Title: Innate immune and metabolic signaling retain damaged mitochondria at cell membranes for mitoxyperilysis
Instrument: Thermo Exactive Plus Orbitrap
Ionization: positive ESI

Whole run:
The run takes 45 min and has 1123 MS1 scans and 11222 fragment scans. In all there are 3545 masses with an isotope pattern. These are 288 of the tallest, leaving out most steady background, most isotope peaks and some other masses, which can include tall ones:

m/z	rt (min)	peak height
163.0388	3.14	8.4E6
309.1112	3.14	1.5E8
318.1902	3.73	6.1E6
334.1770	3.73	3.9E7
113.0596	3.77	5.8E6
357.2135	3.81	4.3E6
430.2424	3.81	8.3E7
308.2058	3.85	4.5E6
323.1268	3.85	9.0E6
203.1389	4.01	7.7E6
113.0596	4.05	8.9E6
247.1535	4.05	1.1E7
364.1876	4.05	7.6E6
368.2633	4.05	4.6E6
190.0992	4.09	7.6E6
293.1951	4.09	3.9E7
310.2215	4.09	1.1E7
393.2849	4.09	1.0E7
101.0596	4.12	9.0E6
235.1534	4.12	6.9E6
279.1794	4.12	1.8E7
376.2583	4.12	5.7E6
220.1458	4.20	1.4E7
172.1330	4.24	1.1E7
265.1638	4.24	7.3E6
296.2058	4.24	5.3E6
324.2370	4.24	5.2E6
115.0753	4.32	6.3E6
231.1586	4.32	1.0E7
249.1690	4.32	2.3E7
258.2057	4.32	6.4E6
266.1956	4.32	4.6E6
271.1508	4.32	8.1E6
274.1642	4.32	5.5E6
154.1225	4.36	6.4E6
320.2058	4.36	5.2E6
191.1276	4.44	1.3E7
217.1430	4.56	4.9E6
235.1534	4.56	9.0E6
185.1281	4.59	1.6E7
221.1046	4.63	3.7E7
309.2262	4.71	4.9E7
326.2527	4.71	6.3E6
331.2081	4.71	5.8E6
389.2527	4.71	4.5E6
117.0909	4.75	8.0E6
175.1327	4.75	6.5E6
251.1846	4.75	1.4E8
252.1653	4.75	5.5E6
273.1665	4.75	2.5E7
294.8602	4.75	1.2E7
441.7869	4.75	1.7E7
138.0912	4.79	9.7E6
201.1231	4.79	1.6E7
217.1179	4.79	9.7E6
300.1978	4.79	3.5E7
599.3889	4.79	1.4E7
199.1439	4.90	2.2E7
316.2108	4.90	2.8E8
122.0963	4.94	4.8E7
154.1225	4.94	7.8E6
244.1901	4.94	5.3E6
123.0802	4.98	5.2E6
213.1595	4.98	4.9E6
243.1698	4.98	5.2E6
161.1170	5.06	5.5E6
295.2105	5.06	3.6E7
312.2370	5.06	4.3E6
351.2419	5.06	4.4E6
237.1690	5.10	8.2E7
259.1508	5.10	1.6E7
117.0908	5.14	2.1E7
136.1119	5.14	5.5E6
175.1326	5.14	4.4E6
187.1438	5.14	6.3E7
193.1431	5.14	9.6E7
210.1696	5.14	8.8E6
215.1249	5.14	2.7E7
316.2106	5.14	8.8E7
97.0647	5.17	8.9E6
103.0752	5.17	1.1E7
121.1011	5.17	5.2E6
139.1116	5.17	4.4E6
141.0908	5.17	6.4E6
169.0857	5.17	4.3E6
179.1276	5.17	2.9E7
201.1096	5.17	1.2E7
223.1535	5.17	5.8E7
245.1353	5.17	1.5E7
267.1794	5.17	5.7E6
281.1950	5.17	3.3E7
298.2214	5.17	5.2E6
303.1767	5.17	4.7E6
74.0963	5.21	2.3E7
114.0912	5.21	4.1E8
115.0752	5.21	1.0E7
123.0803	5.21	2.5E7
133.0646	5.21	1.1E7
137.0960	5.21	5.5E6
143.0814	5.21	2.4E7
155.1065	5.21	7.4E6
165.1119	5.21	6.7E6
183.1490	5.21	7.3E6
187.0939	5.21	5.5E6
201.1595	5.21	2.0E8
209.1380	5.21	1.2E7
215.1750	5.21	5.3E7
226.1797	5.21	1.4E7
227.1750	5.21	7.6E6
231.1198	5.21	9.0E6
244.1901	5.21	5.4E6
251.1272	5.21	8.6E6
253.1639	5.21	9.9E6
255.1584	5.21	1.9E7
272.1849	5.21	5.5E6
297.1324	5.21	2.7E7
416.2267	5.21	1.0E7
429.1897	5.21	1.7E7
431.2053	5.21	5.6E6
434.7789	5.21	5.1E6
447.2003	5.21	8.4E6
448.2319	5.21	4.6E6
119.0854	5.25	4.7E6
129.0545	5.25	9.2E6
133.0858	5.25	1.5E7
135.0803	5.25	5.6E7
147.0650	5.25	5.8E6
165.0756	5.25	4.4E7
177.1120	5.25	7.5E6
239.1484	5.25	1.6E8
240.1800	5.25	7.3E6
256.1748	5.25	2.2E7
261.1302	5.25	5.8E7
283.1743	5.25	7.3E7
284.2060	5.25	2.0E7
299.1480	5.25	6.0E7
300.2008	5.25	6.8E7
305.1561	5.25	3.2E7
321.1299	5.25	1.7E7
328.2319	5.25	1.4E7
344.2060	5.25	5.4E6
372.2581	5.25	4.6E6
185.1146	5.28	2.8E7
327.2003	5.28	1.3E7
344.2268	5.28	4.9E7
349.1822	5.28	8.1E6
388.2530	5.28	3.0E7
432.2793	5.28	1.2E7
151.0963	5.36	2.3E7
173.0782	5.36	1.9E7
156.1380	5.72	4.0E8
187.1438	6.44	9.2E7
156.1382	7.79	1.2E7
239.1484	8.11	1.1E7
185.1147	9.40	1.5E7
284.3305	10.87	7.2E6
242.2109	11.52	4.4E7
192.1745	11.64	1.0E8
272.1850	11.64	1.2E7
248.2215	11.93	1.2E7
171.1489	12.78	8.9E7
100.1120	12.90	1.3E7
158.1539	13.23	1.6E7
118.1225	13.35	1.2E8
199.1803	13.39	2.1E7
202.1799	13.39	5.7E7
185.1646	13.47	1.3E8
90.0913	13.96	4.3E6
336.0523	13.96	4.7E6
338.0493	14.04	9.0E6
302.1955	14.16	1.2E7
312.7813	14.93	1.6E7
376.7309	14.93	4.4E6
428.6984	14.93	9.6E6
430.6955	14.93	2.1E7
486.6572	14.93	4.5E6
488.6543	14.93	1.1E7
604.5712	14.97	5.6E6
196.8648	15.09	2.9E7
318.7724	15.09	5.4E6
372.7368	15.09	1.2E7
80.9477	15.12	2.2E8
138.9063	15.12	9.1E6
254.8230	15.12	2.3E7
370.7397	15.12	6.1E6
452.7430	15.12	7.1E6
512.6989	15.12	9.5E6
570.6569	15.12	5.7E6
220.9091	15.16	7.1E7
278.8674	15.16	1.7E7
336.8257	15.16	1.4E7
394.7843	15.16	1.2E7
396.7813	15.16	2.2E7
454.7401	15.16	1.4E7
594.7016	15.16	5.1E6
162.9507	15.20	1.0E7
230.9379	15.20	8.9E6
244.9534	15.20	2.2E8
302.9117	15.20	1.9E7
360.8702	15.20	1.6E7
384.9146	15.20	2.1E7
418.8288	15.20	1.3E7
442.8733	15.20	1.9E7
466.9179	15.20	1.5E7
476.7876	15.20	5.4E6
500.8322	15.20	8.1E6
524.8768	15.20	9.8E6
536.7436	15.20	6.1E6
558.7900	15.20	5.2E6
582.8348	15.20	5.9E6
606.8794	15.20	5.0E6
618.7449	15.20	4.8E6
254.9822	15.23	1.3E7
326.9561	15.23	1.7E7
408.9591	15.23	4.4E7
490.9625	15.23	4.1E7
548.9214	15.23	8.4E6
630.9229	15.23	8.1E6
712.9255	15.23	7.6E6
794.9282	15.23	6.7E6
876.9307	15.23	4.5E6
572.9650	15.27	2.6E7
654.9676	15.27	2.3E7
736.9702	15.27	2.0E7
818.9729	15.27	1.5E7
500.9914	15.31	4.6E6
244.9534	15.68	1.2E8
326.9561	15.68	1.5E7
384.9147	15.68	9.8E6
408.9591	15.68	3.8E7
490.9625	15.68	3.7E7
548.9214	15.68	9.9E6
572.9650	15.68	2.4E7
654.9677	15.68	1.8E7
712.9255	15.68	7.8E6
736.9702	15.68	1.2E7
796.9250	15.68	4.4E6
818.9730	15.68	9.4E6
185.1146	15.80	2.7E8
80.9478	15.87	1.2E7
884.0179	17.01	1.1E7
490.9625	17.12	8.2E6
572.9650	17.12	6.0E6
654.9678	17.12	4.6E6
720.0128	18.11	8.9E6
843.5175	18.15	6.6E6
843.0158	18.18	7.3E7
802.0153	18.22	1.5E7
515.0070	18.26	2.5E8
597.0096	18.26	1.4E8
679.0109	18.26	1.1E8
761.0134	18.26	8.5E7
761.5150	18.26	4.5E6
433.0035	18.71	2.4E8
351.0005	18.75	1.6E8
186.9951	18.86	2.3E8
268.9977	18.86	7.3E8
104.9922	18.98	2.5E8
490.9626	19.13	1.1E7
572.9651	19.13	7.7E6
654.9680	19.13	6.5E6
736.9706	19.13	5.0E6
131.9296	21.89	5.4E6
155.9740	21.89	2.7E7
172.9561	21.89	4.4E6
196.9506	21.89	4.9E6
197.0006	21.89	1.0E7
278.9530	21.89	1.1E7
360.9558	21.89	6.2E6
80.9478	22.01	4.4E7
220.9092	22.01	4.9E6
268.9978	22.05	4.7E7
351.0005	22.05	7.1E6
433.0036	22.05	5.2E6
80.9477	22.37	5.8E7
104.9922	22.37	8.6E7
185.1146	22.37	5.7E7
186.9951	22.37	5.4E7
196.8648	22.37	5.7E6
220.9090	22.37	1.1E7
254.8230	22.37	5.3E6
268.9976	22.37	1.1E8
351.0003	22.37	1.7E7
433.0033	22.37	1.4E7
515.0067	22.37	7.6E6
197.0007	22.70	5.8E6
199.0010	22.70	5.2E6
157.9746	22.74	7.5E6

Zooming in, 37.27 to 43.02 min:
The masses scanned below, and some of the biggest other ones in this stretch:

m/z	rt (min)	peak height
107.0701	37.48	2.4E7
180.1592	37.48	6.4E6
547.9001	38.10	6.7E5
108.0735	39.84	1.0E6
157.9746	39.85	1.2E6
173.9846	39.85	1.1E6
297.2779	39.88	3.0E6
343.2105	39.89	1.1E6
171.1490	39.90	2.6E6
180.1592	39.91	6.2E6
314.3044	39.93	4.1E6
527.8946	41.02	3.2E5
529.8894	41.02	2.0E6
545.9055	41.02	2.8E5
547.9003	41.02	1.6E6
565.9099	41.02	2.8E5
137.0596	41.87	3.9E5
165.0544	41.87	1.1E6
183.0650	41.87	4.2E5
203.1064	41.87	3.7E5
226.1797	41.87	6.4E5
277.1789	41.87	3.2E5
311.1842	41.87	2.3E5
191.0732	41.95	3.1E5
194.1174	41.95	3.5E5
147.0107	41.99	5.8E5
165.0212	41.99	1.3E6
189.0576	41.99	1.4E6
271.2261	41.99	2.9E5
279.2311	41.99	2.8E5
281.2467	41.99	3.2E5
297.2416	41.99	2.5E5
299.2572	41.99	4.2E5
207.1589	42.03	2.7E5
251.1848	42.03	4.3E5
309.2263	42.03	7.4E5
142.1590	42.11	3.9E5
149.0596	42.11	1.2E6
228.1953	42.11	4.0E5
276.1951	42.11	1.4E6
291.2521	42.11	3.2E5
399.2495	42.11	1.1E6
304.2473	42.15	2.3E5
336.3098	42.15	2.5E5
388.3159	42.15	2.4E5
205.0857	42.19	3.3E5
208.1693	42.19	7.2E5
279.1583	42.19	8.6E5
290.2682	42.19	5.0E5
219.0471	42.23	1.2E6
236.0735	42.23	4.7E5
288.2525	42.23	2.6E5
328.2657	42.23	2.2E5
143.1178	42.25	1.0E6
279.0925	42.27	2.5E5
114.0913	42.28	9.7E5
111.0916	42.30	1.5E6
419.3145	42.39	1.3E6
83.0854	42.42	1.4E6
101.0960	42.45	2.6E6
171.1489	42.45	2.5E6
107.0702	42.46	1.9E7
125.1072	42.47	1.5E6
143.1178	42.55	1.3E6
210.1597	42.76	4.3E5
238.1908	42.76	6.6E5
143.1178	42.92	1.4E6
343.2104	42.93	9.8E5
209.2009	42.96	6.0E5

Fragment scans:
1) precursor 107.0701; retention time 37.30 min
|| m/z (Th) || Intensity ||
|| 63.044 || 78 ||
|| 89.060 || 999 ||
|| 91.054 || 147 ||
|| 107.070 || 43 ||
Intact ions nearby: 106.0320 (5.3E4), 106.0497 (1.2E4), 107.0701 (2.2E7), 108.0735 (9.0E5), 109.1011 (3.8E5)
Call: [M+H]+ of C4H10O3, probably Diethylene glycol, OCCOCCO. Estimated probability 0.71. Likely class: Organooxygen compounds.
Candidates for C4H10O3 [M+H]+, with the chance of each:
  Diethylene glycol, OCCOCCO, p=71%
  not listed, p=29%
Peak formulas, by exact mass:
  63.044: C2H7O2+ loss of C2H4O
  89.060: C4H9O2+ loss of H2O
  107.070: C4H11O3+ (precursor)

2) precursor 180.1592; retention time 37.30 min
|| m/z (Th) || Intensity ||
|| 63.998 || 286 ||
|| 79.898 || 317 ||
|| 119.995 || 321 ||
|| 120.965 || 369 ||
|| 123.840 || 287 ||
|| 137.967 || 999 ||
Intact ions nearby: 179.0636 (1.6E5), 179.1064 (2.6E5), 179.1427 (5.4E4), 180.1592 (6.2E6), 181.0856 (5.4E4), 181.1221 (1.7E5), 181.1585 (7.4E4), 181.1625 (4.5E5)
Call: Likely inorganic or metal-containing ion. This scan alone may not settle the call. Estimated probability 0.78.

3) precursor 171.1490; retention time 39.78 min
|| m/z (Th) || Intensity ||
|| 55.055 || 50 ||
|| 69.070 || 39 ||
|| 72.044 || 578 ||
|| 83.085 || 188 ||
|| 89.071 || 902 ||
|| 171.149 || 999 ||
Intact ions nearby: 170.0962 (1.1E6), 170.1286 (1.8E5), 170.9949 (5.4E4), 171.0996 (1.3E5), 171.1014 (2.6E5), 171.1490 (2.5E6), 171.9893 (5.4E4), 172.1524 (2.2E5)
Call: Likely formula C9H18N2O ([M+H]+, ion C9H19N2O+). Estimated probability 0.90.
Candidates for C9H18N2O [M+H]+, with the chance of each:
  3-Cyclohexyl-1,1-dimethylurea, CN(C)C(=O)NC1CCCCC1, p=28%
  not listed, p=72%
Peak formulas, by exact mass:
  55.055: C4H7+
  69.070: C5H9+
  72.044: C3H6NO+ loss of C6H13N
  83.085: C6H11+ loss of C3H8N2O
  89.071: C3H9N2O+ loss of C6H10
  171.149: C9H19N2O+ (precursor)

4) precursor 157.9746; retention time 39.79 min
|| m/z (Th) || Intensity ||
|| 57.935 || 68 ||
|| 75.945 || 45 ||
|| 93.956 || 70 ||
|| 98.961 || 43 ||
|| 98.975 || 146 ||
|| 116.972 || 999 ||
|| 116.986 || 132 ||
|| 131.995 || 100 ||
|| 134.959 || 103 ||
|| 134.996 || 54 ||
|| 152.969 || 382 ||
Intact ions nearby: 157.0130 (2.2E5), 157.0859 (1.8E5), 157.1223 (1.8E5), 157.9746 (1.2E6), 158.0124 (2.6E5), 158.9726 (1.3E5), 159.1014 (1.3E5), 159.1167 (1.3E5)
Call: Likely inorganic or metal-containing ion. Estimated probability 0.80.

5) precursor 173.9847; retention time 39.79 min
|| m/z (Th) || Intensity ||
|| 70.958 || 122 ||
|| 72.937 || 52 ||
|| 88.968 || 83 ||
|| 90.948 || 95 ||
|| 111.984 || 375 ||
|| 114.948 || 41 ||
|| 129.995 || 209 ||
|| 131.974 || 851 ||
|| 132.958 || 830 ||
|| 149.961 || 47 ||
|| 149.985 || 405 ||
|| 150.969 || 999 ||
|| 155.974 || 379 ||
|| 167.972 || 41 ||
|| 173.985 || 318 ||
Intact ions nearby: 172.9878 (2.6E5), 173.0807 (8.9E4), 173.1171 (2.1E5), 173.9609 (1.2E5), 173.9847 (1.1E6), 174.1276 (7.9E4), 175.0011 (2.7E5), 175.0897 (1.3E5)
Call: Likely inorganic or metal-containing ion. Estimated probability 0.80.

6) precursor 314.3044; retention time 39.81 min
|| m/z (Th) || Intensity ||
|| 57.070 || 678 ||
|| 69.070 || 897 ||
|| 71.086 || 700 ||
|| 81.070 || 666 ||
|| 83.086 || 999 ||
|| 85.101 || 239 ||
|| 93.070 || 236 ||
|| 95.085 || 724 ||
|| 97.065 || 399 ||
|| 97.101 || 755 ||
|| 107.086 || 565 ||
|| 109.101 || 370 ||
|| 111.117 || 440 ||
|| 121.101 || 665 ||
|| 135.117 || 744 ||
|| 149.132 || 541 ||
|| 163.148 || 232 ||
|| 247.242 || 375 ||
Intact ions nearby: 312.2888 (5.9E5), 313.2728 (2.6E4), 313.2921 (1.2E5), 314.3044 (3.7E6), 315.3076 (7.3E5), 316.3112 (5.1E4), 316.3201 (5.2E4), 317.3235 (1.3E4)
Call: Likely formula C19H36O2 ([M+NH4]+, ion C19H40NO2+). Estimated probability 0.72. Likely class: Fatty Acyls.
Peak formulas, by exact mass:
  57.070: C4H9+
  69.070: C5H9+
  71.086: C5H11+
  81.070: C6H9+
  83.086: C6H11+
  85.101: C6H13+
  93.070: C7H9+
  95.085: C7H11+
  97.065: C6H9O+
  97.101: C7H13+
  107.086: C8H11+
  109.101: C8H13+
  111.117: C8H15+
  121.101: C9H13+
  135.117: C10H15+
  149.132: C11H17+
  163.148: C12H19+
  247.242: C18H31+

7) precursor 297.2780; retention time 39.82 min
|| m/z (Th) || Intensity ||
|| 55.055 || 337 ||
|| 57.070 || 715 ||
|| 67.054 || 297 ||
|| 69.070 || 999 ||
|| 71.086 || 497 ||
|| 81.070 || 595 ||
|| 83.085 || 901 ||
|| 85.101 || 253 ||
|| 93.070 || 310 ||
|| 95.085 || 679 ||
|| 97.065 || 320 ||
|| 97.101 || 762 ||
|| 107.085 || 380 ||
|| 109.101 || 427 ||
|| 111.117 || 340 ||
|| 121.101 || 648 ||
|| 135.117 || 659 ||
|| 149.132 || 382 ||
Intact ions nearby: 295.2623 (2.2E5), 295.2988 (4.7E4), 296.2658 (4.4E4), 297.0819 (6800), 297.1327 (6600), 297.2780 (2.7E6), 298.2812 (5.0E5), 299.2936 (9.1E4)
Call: Tentatively the lipid FA 18:1 methyl ester (C19H36O2, [M+H]+). Estimated probability 0.65.
Peak formulas, by exact mass:
  55.055: C4H7+
  57.070: C4H9+
  67.054: C5H7+
  69.070: C5H9+
  71.086: C5H11+
  81.070: C6H9+
  83.085: C6H11+
  85.101: C6H13+
  93.070: C7H9+
  95.085: C7H11+
  97.065: C6H9O+
  97.101: C7H13+
  107.085: C8H11+
  109.101: C8H13+
  111.117: C8H15+
  121.101: C9H13+
  135.117: C10H15+
  149.132: C11H17+

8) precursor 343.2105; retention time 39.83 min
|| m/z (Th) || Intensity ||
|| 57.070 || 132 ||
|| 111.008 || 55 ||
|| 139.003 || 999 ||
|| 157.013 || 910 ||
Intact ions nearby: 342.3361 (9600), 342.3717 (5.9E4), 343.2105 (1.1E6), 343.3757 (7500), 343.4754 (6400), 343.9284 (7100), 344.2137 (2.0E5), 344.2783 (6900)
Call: Tentatively tributyl (Z)-prop-1-ene-1,2,3-tricarboxylate, CCCCOC(=O)C=C(CC(=O)OCCCC)C(=O)OCCCC or a related isomer (C18H30O6, [M+H]+). Estimated probability 0.53. Likely class: Carboxylic acids and derivatives.
Peak formulas, by exact mass:
  57.070: C4H9+
  111.008: C5H3O3+
  157.013: C6H5O5+

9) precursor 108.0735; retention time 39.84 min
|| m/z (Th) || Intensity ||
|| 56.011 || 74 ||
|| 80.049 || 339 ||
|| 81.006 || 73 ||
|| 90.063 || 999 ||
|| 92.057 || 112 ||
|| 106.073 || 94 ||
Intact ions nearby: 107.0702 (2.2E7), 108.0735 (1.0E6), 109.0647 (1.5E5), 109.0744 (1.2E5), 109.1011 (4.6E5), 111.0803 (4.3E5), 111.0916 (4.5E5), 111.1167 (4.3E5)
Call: Ion formula probably C4H11O3+. What was isolated is the M+1 isotope of that ion.

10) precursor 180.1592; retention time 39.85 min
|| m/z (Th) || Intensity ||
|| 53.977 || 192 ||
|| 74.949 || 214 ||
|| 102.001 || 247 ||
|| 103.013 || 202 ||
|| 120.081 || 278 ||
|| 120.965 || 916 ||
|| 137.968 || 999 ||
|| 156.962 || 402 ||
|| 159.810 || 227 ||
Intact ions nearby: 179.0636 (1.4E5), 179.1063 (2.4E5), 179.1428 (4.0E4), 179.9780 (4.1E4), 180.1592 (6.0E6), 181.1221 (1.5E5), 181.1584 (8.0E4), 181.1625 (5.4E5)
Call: Likely inorganic or metal-containing ion. This scan alone may not settle the call. Estimated probability 0.78.

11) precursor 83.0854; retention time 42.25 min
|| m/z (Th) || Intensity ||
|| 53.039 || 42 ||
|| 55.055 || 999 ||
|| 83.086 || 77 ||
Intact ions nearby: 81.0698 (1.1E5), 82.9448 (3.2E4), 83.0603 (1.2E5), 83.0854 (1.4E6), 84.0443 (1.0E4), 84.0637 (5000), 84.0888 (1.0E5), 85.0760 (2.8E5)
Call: Composition C6H11+; not identified further. Estimated probability 0.99.
Peak formulas, by exact mass:
  53.039: C4H5+ loss of C2H6
  55.055: C4H7+ loss of C2H4
  83.086: C6H11+ (precursor)

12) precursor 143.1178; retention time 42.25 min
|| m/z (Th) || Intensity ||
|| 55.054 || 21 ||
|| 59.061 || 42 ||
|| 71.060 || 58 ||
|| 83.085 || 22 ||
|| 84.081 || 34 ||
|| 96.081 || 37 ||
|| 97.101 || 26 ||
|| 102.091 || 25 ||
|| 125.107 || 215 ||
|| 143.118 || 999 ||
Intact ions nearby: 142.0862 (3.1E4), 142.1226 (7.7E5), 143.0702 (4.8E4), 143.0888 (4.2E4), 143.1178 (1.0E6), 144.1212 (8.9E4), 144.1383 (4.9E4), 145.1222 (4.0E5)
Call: Composition C7H15N2O+; not identified further. Estimated probability 0.92.
Peak formulas, by exact mass:
  55.054: C4H7+ loss of C3H8N2O
  59.061: C2H7N2+ loss of C5H8O
  71.060: C3H7N2+ loss of C4H8O
  83.085: C6H11+ loss of CH4N2O
  84.081: C5H10N+ loss of C2H5NO
  96.081: C6H10N+ loss of CH5NO
  102.091: C5H12NO+ loss of C2H3N
  125.107: C7H13N2+ loss of H2O
  143.118: C7H15N2O+ (precursor)

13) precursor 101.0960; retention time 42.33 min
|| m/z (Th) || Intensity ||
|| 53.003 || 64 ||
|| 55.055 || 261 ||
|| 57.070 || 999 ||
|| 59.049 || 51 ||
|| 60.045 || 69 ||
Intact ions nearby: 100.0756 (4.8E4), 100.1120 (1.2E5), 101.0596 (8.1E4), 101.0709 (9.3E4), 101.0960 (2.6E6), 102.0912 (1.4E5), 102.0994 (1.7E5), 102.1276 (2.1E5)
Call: Likely formula C6H12O ([M+H]+, ion C6H13O+). Estimated probability 0.91. Likely class: Organooxygen compounds.
Candidates, with the chance of each:
  n-Butyl vinyl ether, C=COCCCC as [M+H]+, p=16%
  2-Butoxyethanol, CCCCOCCO as [M+H-H2O]+, p=4%
  1-ethenoxy-2-methylpropane, C=COCC(C)C as [M+H]+, p=4%
  3-methylpentanal, CCC(C)CC=O as [M+H]+, p=3%
  3,3-Dimethylbutyraldehyde, CC(C)(C)CC=O as [M+H]+, p=3%
  not listed, p=70%
Peak formulas, by exact mass:
  55.055: C4H7+ loss of C2H6O
  57.070: C4H9+ loss of C2H4O
  59.049: C3H7O+ loss of C3H6

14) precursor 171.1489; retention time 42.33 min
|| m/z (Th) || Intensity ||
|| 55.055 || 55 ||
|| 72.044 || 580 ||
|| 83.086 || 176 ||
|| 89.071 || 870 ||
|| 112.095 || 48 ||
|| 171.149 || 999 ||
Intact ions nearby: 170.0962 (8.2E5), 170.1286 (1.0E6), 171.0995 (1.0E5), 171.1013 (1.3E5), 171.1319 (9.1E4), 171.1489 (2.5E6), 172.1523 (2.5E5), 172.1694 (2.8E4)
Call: Likely formula C9H18N2O ([M+H]+, ion C9H19N2O+). Estimated probability 0.91.
Candidates for C9H18N2O [M+H]+, with the chance of each:
  3-Cyclohexyl-1,1-dimethylurea, CN(C)C(=O)NC1CCCCC1, p=28%
  not listed, p=72%
Peak formulas, by exact mass:
  55.055: C4H7+
  72.044: C3H6NO+ loss of C6H13N
  83.086: C6H11+ loss of C3H8N2O
  89.071: C3H9N2O+ loss of C6H10
  171.149: C9H19N2O+ (precursor)

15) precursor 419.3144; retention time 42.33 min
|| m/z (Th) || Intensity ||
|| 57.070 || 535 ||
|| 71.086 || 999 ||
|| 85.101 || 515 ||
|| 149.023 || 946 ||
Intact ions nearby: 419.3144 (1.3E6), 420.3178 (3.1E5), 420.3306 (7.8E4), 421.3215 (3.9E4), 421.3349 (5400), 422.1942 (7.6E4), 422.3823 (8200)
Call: Formula only (level 4): ion C26H43O4+; adduct uncertain.
Peak formulas, by exact mass:
  57.070: C4H9+
  71.086: C5H11+
  85.101: C6H13+
  149.023: C8H5O3+

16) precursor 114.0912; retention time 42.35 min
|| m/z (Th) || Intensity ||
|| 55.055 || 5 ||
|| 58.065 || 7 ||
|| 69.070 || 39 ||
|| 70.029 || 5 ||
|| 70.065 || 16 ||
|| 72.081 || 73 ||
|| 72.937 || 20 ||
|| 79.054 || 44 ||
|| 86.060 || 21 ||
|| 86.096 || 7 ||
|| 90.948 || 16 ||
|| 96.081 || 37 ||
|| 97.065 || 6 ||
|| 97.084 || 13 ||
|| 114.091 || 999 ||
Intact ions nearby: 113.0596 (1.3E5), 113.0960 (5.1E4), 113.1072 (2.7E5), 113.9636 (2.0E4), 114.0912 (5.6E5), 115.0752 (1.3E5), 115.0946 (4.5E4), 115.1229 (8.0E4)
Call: Composition C6H12NO+; not identified further. Estimated probability 1.00.
Peak formulas, by exact mass:
  55.055: C4H7+ loss of C2H5NO
  58.065: C3H8N+ loss of C3H4O
  69.070: C5H9+ loss of CH3NO
  70.029: C3H4NO+ loss of C3H8
  70.065: C4H8N+ loss of C2H4O
  72.081: C4H10N+ loss of C2H2O
  79.054: C6H7+ loss of H2O + NH3
  86.060: C4H8NO+ loss of C2H4
  86.096: C5H12N+ loss of CO
  96.081: C6H10N+ loss of H2O
  97.065: C6H9O+ loss of NH3
  114.091: C6H12NO+ (precursor)

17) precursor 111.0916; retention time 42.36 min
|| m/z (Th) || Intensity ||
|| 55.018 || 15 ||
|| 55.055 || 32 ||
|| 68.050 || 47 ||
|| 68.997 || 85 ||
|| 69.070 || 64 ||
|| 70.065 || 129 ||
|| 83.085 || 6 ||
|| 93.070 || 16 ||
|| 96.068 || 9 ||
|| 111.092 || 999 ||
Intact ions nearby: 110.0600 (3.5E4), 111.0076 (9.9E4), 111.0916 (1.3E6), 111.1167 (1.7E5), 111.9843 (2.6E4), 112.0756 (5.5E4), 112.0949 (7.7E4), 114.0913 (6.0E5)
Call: Composition C6H11N2+; not identified further. Estimated probability 0.97.
Peak formulas, by exact mass:
  55.055: C4H7+ loss of C2H4N2
  68.050: C4H6N+ loss of C2H5N
  69.070: C5H9+ loss of CH2N2
  70.065: C4H8N+ loss of C2H3N
  111.092: C6H11N2+ (precursor)

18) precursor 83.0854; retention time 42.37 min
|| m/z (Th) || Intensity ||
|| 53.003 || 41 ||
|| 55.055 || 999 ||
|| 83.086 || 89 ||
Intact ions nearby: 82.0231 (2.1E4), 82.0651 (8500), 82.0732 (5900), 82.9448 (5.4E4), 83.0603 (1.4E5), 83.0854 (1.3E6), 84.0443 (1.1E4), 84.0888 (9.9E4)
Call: Composition C6H11+; not identified further. Estimated probability 0.99.
Peak formulas, by exact mass:
  55.055: C4H7+ loss of C2H4
  83.086: C6H11+ (precursor)

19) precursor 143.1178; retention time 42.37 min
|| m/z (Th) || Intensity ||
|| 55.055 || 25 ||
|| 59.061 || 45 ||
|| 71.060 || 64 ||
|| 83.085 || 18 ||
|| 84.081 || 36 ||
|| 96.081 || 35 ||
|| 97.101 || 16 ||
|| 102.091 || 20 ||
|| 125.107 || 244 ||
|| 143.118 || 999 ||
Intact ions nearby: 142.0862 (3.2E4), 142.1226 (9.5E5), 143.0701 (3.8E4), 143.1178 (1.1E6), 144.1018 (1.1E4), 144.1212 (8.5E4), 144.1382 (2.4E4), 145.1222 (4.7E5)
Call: Composition C7H15N2O+; not identified further. Estimated probability 0.92.
Peak formulas, by exact mass:
  55.055: C4H7+ loss of C3H8N2O
  59.061: C2H7N2+ loss of C5H8O
  71.060: C3H7N2+ loss of C4H8O
  83.085: C6H11+ loss of CH4N2O
  84.081: C5H10N+ loss of C2H5NO
  96.081: C6H10N+ loss of CH5NO
  102.091: C5H12NO+ loss of C2H3N
  125.107: C7H13N2+ loss of H2O
  143.118: C7H15N2O+ (precursor)

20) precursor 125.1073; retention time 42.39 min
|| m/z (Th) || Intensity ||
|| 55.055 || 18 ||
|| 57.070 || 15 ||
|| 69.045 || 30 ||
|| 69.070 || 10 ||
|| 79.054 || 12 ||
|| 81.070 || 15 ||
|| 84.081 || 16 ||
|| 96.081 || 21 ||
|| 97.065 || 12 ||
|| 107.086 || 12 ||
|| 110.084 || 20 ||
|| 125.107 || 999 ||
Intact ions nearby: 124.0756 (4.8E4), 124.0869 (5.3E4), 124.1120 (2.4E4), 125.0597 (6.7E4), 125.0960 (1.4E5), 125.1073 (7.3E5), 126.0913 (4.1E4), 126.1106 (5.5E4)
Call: Composition C7H13N2+; not identified further. Estimated probability 0.96.
Peak formulas, by exact mass:
  55.055: C4H7+ loss of C3H6N2
  57.070: C4H9+ loss of C3H4N2
  69.045: C3H5N2+ loss of C4H8
  69.070: C5H9+ loss of C2H4N2
  79.054: C6H7+ loss of CH6N2
  81.070: C6H9+ loss of CH4N2
  84.081: C5H10N+ loss of C2H3N
  96.081: C6H10N+ loss of CH3N
  125.107: C7H13N2+ (precursor)

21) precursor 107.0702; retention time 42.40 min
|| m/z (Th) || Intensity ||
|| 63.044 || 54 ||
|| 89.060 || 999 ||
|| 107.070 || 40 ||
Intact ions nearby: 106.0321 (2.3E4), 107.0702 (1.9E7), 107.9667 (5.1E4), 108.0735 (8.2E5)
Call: Composition C4H11O3+; not identified further. Estimated probability 1.00.
Candidates for C4H10O3 [M+H]+, with the chance of each:
  Diethylene glycol, OCCOCCO, p=11%
  1,2,4-Butanetriol, OCCC(O)CO, p=8%
  3-methoxypropane-1,2-diol, COCC(O)CO, p=3%
  not listed, p=78%
Peak formulas, by exact mass:
  63.044: C2H7O2+ loss of C2H4O
  89.060: C4H9O2+ loss of H2O
  107.070: C4H11O3+ (precursor)

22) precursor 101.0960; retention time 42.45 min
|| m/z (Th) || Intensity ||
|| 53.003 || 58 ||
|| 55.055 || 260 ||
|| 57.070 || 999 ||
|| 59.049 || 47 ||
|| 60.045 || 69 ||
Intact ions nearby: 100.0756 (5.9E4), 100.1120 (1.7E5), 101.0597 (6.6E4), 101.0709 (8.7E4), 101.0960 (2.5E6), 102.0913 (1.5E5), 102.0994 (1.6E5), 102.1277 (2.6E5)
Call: Likely formula C6H12O ([M+H]+, ion C6H13O+). Estimated probability 0.91. Likely class: Organooxygen compounds.
Candidates, with the chance of each:
  n-Butyl vinyl ether, C=COCCCC as [M+H]+, p=16%
  2-Butoxyethanol, CCCCOCCO as [M+H-H2O]+, p=4%
  1-ethenoxy-2-methylpropane, C=COCC(C)C as [M+H]+, p=4%
  3-methylpentanal, CCC(C)CC=O as [M+H]+, p=3%
  3,3-Dimethylbutyraldehyde, CC(C)(C)CC=O as [M+H]+, p=3%
  not listed, p=70%
Peak formulas, by exact mass:
  55.055: C4H7+ loss of C2H6O
  57.070: C4H9+ loss of C2H4O
  59.049: C3H7O+ loss of C3H6

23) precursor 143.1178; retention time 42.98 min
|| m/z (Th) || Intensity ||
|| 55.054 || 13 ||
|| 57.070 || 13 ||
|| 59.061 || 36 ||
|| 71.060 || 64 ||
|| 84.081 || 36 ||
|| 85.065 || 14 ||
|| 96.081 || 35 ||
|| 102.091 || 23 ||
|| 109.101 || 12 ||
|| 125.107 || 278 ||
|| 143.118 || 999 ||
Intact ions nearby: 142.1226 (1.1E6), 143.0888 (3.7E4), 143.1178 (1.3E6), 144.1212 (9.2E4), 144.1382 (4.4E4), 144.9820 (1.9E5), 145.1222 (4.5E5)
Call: Composition C7H15N2O+; not identified further. Estimated probability 0.92.
Peak formulas, by exact mass:
  55.054: C4H7+ loss of C3H8N2O
  57.070: C4H9+ loss of C3H6N2O
  59.061: C2H7N2+ loss of C5H8O
  71.060: C3H7N2+ loss of C4H8O
  84.081: C5H10N+ loss of C2H5NO
  85.065: C5H9O+ loss of C2H6N2
  96.081: C6H10N+ loss of CH5NO
  102.091: C5H12NO+ loss of C2H3N
  125.107: C7H13N2+ loss of H2O
  143.118: C7H15N2O+ (precursor)

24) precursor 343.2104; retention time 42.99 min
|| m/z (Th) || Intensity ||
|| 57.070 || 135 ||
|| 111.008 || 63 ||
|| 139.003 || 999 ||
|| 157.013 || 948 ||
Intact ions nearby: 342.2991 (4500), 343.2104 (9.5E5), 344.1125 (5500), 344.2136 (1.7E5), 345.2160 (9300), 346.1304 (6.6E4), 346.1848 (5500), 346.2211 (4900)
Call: Tentatively tributyl (Z)-prop-1-ene-1,2,3-tricarboxylate, CCCCOC(=O)C=C(CC(=O)OCCCC)C(=O)OCCCC or a related isomer (C18H30O6, [M+H]+). Estimated probability 0.53. Likely class: Carboxylic acids and derivatives.
Peak formulas, by exact mass:
  57.070: C4H9+
  111.008: C5H3O3+
  157.013: C6H5O5+

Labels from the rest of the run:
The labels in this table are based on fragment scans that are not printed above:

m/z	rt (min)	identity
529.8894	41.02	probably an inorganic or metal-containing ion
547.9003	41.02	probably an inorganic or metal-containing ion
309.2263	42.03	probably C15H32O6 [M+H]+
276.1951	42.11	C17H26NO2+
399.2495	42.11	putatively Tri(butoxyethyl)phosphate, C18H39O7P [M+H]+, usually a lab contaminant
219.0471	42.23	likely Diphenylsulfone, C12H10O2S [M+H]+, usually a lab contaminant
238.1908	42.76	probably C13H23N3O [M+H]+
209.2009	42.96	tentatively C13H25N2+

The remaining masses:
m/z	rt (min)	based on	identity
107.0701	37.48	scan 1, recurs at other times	likely Diethylene glycol, C4H10O3 [M+H]+, usually a lab contaminant (perhaps background, or a peak's tail)
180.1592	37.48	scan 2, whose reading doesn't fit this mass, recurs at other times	unlabelled (perhaps background, or a peak's tail)
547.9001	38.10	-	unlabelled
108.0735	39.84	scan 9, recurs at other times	perhaps an isotope peak of C4H11O3+ (perhaps background, or a peak's tail)
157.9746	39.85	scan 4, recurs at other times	probably an inorganic or metal-containing ion (perhaps background, or a peak's tail)
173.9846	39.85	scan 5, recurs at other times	probably an inorganic or metal-containing ion (perhaps background, or a peak's tail)
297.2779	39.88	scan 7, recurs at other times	tentatively FA 18:1 methyl ester, C19H36O2 [M+H]+ (perhaps background, or a peak's tail)
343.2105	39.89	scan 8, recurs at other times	tentatively tributyl (Z)-prop-1-ene-1,2,3-tricarboxylate or an isomer, C18H30O6 [M+H]+, usually a lab contaminant (perhaps background, or a peak's tail)
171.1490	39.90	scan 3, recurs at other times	probably C9H18N2O [M+H]+ (perhaps background, or a peak's tail)
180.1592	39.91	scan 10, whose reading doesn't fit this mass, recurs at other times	unlabelled (perhaps background, or a peak's tail)
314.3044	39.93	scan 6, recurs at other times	probably C19H36O2 [M+NH4]+ (perhaps background, or a peak's tail)
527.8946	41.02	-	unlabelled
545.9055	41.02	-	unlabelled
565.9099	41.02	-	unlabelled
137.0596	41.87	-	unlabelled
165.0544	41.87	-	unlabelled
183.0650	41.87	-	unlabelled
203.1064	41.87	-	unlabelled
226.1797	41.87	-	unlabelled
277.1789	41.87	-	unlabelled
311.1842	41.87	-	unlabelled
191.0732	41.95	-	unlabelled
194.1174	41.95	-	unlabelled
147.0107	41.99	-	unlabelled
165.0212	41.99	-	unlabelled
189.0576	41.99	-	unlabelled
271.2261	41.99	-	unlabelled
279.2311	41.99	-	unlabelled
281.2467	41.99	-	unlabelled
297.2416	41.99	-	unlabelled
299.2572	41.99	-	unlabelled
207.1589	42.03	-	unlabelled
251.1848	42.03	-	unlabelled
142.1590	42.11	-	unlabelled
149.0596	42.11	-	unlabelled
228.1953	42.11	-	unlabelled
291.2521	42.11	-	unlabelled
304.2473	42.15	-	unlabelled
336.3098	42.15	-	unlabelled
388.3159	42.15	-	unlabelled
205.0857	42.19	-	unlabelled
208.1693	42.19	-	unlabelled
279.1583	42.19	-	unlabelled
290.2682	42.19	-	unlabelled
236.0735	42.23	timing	probably [M+NH4]+ of the molecule that gives 219.0471 (likely Diphenylsulfone), usually a lab contaminant
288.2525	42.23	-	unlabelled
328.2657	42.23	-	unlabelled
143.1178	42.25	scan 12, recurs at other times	C7H15N2O+ (perhaps background, or a peak's tail)
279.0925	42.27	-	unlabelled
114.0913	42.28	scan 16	C6H12NO+
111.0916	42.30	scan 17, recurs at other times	C6H11N2+ (perhaps background, or a peak's tail)
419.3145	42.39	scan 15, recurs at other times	C26H43O4+ (perhaps background, or a peak's tail)
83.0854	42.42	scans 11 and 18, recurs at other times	C6H11+ (perhaps background, or a peak's tail)
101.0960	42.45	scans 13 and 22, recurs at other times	probably C6H12O [M+H]+ (perhaps background, or a peak's tail)
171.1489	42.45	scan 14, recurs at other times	probably C9H18N2O [M+H]+ (perhaps background, or a peak's tail)
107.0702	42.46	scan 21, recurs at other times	C4H11O3+ (perhaps background, or a peak's tail)
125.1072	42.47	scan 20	C7H13N2+
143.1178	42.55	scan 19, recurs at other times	C7H15N2O+ (perhaps background, or a peak's tail)
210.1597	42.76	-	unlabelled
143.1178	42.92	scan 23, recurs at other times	C7H15N2O+ (perhaps background, or a peak's tail)
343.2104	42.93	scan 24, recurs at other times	tentatively tributyl (Z)-prop-1-ene-1,2,3-tricarboxylate or an isomer, C18H30O6 [M+H]+, usually a lab contaminant (perhaps background, or a peak's tail)

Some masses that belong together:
- At 42.23 min, 2 masses probably come from one molecule, likely Diphenylsulfone (C12H10O2S), usually a lab contaminant: 219.0471 [M+H]+ and 236.0735 [M+NH4]+.